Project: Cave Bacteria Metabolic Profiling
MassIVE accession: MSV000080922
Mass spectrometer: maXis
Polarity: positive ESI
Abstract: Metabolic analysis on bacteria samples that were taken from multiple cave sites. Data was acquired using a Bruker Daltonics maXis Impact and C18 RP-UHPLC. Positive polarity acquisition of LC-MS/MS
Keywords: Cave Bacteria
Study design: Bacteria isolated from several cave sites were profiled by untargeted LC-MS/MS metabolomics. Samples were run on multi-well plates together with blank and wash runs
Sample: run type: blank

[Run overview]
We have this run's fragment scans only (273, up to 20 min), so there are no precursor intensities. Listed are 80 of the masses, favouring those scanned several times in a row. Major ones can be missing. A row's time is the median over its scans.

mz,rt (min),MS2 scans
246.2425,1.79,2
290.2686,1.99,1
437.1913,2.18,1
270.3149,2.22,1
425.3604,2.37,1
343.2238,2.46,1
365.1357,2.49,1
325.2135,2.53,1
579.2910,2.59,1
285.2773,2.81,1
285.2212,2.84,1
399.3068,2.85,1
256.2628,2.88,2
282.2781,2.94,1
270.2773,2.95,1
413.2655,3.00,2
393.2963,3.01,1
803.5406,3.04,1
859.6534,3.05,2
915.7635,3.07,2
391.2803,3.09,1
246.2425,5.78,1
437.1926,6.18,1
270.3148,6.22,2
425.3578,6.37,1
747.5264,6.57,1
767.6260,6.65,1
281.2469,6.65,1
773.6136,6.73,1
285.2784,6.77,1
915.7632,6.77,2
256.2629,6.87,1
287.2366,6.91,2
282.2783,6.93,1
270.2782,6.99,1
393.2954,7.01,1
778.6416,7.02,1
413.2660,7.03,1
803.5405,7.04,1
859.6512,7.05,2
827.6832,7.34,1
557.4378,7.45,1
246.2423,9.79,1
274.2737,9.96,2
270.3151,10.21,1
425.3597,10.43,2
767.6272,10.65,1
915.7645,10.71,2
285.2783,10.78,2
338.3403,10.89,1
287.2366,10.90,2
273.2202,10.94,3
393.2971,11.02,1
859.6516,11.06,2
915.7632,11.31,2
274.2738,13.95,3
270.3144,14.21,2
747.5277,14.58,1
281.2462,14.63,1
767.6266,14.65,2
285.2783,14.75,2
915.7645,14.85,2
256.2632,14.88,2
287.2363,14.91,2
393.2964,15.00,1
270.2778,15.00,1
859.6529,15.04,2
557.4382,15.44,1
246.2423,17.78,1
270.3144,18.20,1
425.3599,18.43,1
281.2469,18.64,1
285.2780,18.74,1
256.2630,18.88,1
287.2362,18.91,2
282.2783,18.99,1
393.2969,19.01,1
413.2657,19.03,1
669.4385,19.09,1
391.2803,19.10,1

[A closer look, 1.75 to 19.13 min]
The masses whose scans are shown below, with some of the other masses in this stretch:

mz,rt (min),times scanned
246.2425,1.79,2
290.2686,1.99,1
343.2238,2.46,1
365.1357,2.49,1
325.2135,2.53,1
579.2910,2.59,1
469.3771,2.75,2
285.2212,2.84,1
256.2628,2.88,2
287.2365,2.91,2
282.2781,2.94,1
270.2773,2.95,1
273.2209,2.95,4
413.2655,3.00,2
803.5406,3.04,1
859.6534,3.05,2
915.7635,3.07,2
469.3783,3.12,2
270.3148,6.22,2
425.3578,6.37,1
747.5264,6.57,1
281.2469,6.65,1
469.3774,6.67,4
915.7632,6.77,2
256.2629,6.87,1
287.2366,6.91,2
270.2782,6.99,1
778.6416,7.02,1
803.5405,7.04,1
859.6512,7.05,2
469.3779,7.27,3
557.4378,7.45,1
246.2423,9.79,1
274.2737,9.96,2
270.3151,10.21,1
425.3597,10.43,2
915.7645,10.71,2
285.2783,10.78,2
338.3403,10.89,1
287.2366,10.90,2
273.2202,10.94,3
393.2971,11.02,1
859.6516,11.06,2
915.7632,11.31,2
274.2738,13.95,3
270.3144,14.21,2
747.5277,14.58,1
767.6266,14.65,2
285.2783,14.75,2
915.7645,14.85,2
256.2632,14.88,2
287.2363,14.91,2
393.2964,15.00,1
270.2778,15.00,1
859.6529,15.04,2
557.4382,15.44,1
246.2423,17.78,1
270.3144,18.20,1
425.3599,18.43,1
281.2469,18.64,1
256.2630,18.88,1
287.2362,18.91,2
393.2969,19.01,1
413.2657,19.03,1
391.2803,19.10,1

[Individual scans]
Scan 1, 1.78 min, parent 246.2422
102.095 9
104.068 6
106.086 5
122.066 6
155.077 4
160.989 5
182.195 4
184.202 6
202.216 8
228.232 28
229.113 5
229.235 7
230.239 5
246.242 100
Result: Ion C14H32NO2+, likely [M+H]+ of C14H31NO2; structure open.

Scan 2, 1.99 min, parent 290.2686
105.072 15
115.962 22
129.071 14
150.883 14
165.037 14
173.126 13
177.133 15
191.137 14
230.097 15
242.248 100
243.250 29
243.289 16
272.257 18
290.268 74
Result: Best ion formula, uncertain: C16H36NO3+.

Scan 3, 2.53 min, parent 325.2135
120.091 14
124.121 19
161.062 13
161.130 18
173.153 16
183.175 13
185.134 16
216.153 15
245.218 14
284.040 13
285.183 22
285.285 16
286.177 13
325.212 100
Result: The ion is C20H30NaO2+. Another ion of the same compound would help confirm this. Some main peaks are unassigned, so the spectrum may be mixed.

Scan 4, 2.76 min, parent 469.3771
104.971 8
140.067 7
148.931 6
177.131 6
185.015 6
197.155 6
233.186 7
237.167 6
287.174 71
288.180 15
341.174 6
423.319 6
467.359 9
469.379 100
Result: No confident formula. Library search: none.

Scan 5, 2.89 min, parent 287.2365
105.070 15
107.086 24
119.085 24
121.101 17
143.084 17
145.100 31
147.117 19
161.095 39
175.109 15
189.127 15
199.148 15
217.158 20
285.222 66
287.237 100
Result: The ion is C20H31O+. Confidence 1.00.
Peak formulas, by exact mass:
105.070 C8H9+ (loss of C12H22O)
107.086 C8H11+ (loss of C12H20O)
119.085 C9H11+ (loss of C11H20O)
121.101 C9H13+ (loss of C11H18O)
143.084 C11H11+ (loss of C9H20O)
145.100 C11H13+ (loss of C9H18O)
147.117 C11H15+ (loss of C9H16O)
161.095 C11H13O+ (loss of C9H18)
189.127 C13H17O+ (loss of C7H14)
199.148 C15H19+ (loss of C5H12O)
217.158 C15H21O+ (loss of C5H10)
287.237 C20H31O+ precursor

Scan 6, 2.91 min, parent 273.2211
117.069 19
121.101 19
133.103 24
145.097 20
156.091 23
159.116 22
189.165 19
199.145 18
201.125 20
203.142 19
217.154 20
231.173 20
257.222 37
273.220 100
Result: Best ion formula, uncertain: C19H29O+. Some main peaks are unassigned, so the spectrum may be mixed.

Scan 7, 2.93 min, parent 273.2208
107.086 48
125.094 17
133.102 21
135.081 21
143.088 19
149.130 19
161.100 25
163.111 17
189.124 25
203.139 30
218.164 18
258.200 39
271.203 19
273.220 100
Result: Best ion formula, uncertain: C19H29O+.

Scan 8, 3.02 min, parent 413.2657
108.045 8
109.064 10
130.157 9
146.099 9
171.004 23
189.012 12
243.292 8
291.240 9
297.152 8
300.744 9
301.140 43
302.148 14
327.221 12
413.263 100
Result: Best ion formula, uncertain: C24H38NaO4+.

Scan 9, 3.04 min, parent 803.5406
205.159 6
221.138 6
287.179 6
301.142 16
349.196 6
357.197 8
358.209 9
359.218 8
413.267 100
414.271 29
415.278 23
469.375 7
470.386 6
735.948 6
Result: Best ion formula, uncertain: C48H76NaO8+. Confidence 0.84. Likely class: Steroids and steroid derivatives.
Peak formulas, by exact mass:
205.159 C14H21O+
415.278 C24H40NaO4+

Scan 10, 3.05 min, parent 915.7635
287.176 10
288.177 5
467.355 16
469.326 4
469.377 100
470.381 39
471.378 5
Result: Best ion formula, uncertain: C52H110NaO6P2+. Confidence 0.68.

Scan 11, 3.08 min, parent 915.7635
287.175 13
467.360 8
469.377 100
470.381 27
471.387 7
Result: Best ion formula, uncertain: C52H110NaO6P2+. Confidence 0.68.

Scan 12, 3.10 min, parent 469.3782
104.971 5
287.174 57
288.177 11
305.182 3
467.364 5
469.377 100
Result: Best ion formula, uncertain: C26H55NaO3P+. Confidence 0.57.
Ranked candidates for C26H55O3P [M+Na]+:
ditridecyl hydrogen phosphite, CCCCCCCCCCCCCOP(O)OCCCCCCCCCCCCC: 38%
something else: 62%
Peak formulas, by exact mass:
104.971 H3NaO3P+
287.174 C13H29NaO3P+ (loss of C13H26)
469.377 C26H55NaO3P+ precursor

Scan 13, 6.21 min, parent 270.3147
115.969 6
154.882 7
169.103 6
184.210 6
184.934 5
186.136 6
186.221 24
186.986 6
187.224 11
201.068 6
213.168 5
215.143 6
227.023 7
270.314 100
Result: Best ion formula, uncertain: C18H40N+.

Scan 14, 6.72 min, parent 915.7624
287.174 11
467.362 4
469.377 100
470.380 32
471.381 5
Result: Best ion formula, uncertain: C52H110NaO6P2+. Confidence 0.68.

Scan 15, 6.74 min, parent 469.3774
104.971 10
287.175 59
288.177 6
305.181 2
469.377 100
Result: [M+Na]+ of C26H55O3P; a weak lead is ditridecyl hydrogen phosphite, CCCCCCCCCCCCCOP(O)OCCCCCCCCCCCCC or something close to it. Confidence 0.69.
Peak formulas, by exact mass:
104.971 H3NaO3P+
287.175 C13H29NaO3P+ (loss of C13H26)
469.377 C26H55NaO3P+ precursor

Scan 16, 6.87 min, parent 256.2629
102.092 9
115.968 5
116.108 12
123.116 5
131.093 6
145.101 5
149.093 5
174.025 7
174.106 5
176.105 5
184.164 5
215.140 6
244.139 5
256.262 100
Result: Best ion formula, uncertain: C16H34NO+.

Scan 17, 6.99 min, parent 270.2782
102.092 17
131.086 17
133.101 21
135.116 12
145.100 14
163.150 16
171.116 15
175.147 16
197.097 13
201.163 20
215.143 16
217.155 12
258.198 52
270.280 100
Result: No confident formula. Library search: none.

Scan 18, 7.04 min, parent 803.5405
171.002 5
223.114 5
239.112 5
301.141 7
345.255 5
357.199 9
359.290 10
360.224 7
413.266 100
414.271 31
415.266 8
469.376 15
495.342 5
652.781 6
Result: Best ion formula, uncertain: C48H76NaO8+. Confidence 0.82.
Peak formulas, by exact mass:
223.114 C16H15O+
239.112 C9H19O7+
359.290 C22H40NaO2+

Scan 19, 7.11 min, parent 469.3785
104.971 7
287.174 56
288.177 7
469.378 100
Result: Ion C26H55NaO3P+, likely [M+Na]+ of C26H55O3P; structure open. Confidence 0.94. Likely class: Organooxygen compounds.
Ranked candidates for C26H55O3P [M+Na]+:
ditridecyl hydrogen phosphite, CCCCCCCCCCCCCOP(O)OCCCCCCCCCCCCC: 47%
bis(11-methyldodecyl) hydrogen phosphite, CC(C)CCCCCCCCCCOP(O)OCCCCCCCCCCC(C)C: 18%
something else: 35%
Peak formulas, by exact mass:
104.971 H3NaO3P+
287.174 C13H29NaO3P+ (loss of C13H26)
469.378 C26H55NaO3P+ precursor

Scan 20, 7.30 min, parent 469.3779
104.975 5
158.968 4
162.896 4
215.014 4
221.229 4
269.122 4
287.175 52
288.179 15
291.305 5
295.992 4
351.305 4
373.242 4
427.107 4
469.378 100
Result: Ion C26H55NaO3P+, likely [M+Na]+ of C26H55O3P; structure open. Confidence 0.90. Likely class: Organooxygen compounds. This scan alone may not settle the call.
Ranked candidates for C26H55O3P [M+Na]+:
ditridecyl hydrogen phosphite, CCCCCCCCCCCCCOP(O)OCCCCCCCCCCCCC: 38%
bis(11-methyldodecyl) hydrogen phosphite, CC(C)CCCCCCCCCCOP(O)OCCCCCCCCCCC(C)C: 15%
something else: 47%
Peak formulas, by exact mass:
287.175 C13H29NaO3P+ (loss of C13H26)
469.378 C26H55NaO3P+ precursor

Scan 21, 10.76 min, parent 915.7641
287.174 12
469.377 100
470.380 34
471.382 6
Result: Best ion formula, uncertain: C52H110NaO6P2+. Confidence 0.68.
Peak formulas, by exact mass:
287.174 C13H29NaO3P+

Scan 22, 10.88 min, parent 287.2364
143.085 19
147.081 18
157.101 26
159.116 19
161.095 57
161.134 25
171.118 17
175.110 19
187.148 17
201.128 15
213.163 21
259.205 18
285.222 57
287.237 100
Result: The ion is C20H31O+. Confidence 1.00.
Ranked candidates for C20H30O [M+H]+:
Ferruginol, CC(C)c1cc2c(cc1O)C1(C)CCCC(C)(C)C1CC2: 12%
C=CC1(C)CCC=C2C1CCC1C(C)(C=O)CCCC21C: 3%
something else: 85%
Peak formulas, by exact mass:
143.085 C11H11+ (loss of C9H20O)
147.081 C10H11O+ (loss of C10H20)
157.101 C12H13+ (loss of C8H18O)
159.116 C12H15+ (loss of C8H16O)
161.095 C11H13O+ (loss of C9H18)
161.134 C12H17+ (loss of C8H14O)
171.118 C13H15+ (loss of C7H16O)
175.110 C12H15O+ (loss of C8H16)
187.148 C14H19+ (loss of C6H12O)
201.128 C14H17O+ (loss of C6H14)
213.163 C16H21+ (loss of C4H10O)
259.205 C18H27O+ (loss of C2H4)
287.237 C20H31O+ precursor

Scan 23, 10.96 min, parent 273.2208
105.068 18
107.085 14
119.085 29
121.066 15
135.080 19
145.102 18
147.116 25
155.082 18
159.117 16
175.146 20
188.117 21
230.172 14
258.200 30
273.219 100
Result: The ion is C19H29O+. Confidence 1.00.
Peak formulas, by exact mass:
105.068 C8H9+ (loss of C11H20O)
107.085 C8H11+ (loss of C11H18O)
119.085 C9H11+ (loss of C10H18O)
121.066 C8H9O+ (loss of C11H20)
135.080 C9H11O+ (loss of C10H18)
145.102 C11H13+ (loss of C8H16O)
147.116 C11H15+ (loss of C8H14O)
159.117 C12H15+ (loss of C7H14O)
175.146 C13H19+ (loss of C6H10O)
273.219 C19H29O+ precursor

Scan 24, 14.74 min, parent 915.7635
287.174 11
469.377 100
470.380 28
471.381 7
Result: Best ion formula, uncertain: C52H110NaO6P2+. Confidence 0.68.

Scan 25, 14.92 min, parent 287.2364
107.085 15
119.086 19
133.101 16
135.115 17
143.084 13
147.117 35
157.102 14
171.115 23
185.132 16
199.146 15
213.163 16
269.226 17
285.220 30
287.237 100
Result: The ion is C20H31O+. Confidence 1.00.
Peak formulas, by exact mass:
107.085 C8H11+ (loss of C12H20O)
119.086 C9H11+ (loss of C11H20O)
133.101 C10H13+ (loss of C10H18O)
135.115 C10H15+ (loss of C10H16O)
143.084 C11H11+ (loss of C9H20O)
147.117 C11H15+ (loss of C9H16O)
157.102 C12H13+ (loss of C8H18O)
171.115 C13H15+ (loss of C7H16O)
185.132 C14H17+ (loss of C6H14O)
199.146 C15H19+ (loss of C5H12O)
213.163 C16H21+ (loss of C4H10O)
269.226 C20H29+ (loss of H2O)
287.237 C20H31O+ precursor

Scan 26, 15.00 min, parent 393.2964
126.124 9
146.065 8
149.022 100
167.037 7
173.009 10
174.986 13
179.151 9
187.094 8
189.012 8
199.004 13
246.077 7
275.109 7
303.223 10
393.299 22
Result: Best ion formula, uncertain: C22H42NaO4+. This spectrum alone may not be enough to confirm it.

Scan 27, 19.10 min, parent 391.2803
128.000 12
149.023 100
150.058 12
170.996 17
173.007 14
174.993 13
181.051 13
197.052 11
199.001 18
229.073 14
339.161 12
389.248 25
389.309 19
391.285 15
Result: Best ion formula, uncertain: C24H39O4+. This scan alone may not settle the call.

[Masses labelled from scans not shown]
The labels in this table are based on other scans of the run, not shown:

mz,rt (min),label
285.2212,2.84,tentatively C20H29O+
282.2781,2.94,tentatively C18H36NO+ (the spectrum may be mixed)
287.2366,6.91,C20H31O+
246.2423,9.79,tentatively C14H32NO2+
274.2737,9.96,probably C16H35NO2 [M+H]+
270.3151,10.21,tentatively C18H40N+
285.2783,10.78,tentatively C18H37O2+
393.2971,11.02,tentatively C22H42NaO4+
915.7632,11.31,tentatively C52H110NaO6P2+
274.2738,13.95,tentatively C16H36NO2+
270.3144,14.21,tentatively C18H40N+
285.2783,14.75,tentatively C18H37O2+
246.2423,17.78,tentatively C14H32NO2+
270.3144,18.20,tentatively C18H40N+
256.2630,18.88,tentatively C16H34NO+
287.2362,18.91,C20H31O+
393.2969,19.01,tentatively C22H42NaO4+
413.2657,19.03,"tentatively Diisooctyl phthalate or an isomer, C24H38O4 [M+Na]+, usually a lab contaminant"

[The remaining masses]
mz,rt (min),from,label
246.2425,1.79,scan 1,probably C14H31NO2 [M+H]+
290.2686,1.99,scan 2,tentatively C16H36NO3+
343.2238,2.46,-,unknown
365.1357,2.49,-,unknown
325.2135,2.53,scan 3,probably C20H30NaO2+ (the spectrum may be mixed)
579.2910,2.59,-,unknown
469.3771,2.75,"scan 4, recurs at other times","unknown (perhaps background, or a peak's tail)"
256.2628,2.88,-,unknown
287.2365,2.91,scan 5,C20H31O+
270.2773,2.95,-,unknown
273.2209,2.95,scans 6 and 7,tentatively C19H29O+ (the spectrum may be mixed)
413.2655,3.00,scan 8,tentatively C24H38NaO4+
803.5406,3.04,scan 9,tentatively C48H76NaO8+
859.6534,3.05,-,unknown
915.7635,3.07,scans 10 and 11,tentatively C52H110NaO6P2+
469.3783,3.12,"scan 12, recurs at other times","tentatively C26H55NaO3P+ (perhaps background, or a peak's tail)"
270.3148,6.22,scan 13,tentatively C18H40N+
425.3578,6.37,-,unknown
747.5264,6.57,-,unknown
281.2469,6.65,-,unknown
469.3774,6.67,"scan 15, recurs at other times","tentatively ditridecyl hydrogen phosphite or an isomer, C26H55O3P [M+Na]+, usually a lab contaminant (perhaps background, or a peak's tail)"
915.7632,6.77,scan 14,tentatively C52H110NaO6P2+
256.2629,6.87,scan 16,tentatively C16H34NO+
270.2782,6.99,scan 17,unknown
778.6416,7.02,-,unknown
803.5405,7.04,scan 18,tentatively C48H76NaO8+
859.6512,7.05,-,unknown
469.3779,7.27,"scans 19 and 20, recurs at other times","probably C26H55O3P [M+Na]+ (perhaps background, or a peak's tail)"
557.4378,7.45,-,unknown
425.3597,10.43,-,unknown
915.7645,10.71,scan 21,tentatively C52H110NaO6P2+
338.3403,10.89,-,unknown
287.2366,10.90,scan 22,C20H31O+
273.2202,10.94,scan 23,C19H29O+
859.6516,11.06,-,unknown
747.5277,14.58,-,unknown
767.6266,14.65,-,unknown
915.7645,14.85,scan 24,tentatively C52H110NaO6P2+
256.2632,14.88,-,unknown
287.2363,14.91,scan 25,C20H31O+
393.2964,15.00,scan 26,tentatively C22H42NaO4+
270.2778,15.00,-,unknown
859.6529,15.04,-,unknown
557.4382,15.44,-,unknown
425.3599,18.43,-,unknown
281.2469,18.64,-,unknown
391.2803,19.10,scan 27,tentatively C24H39O4+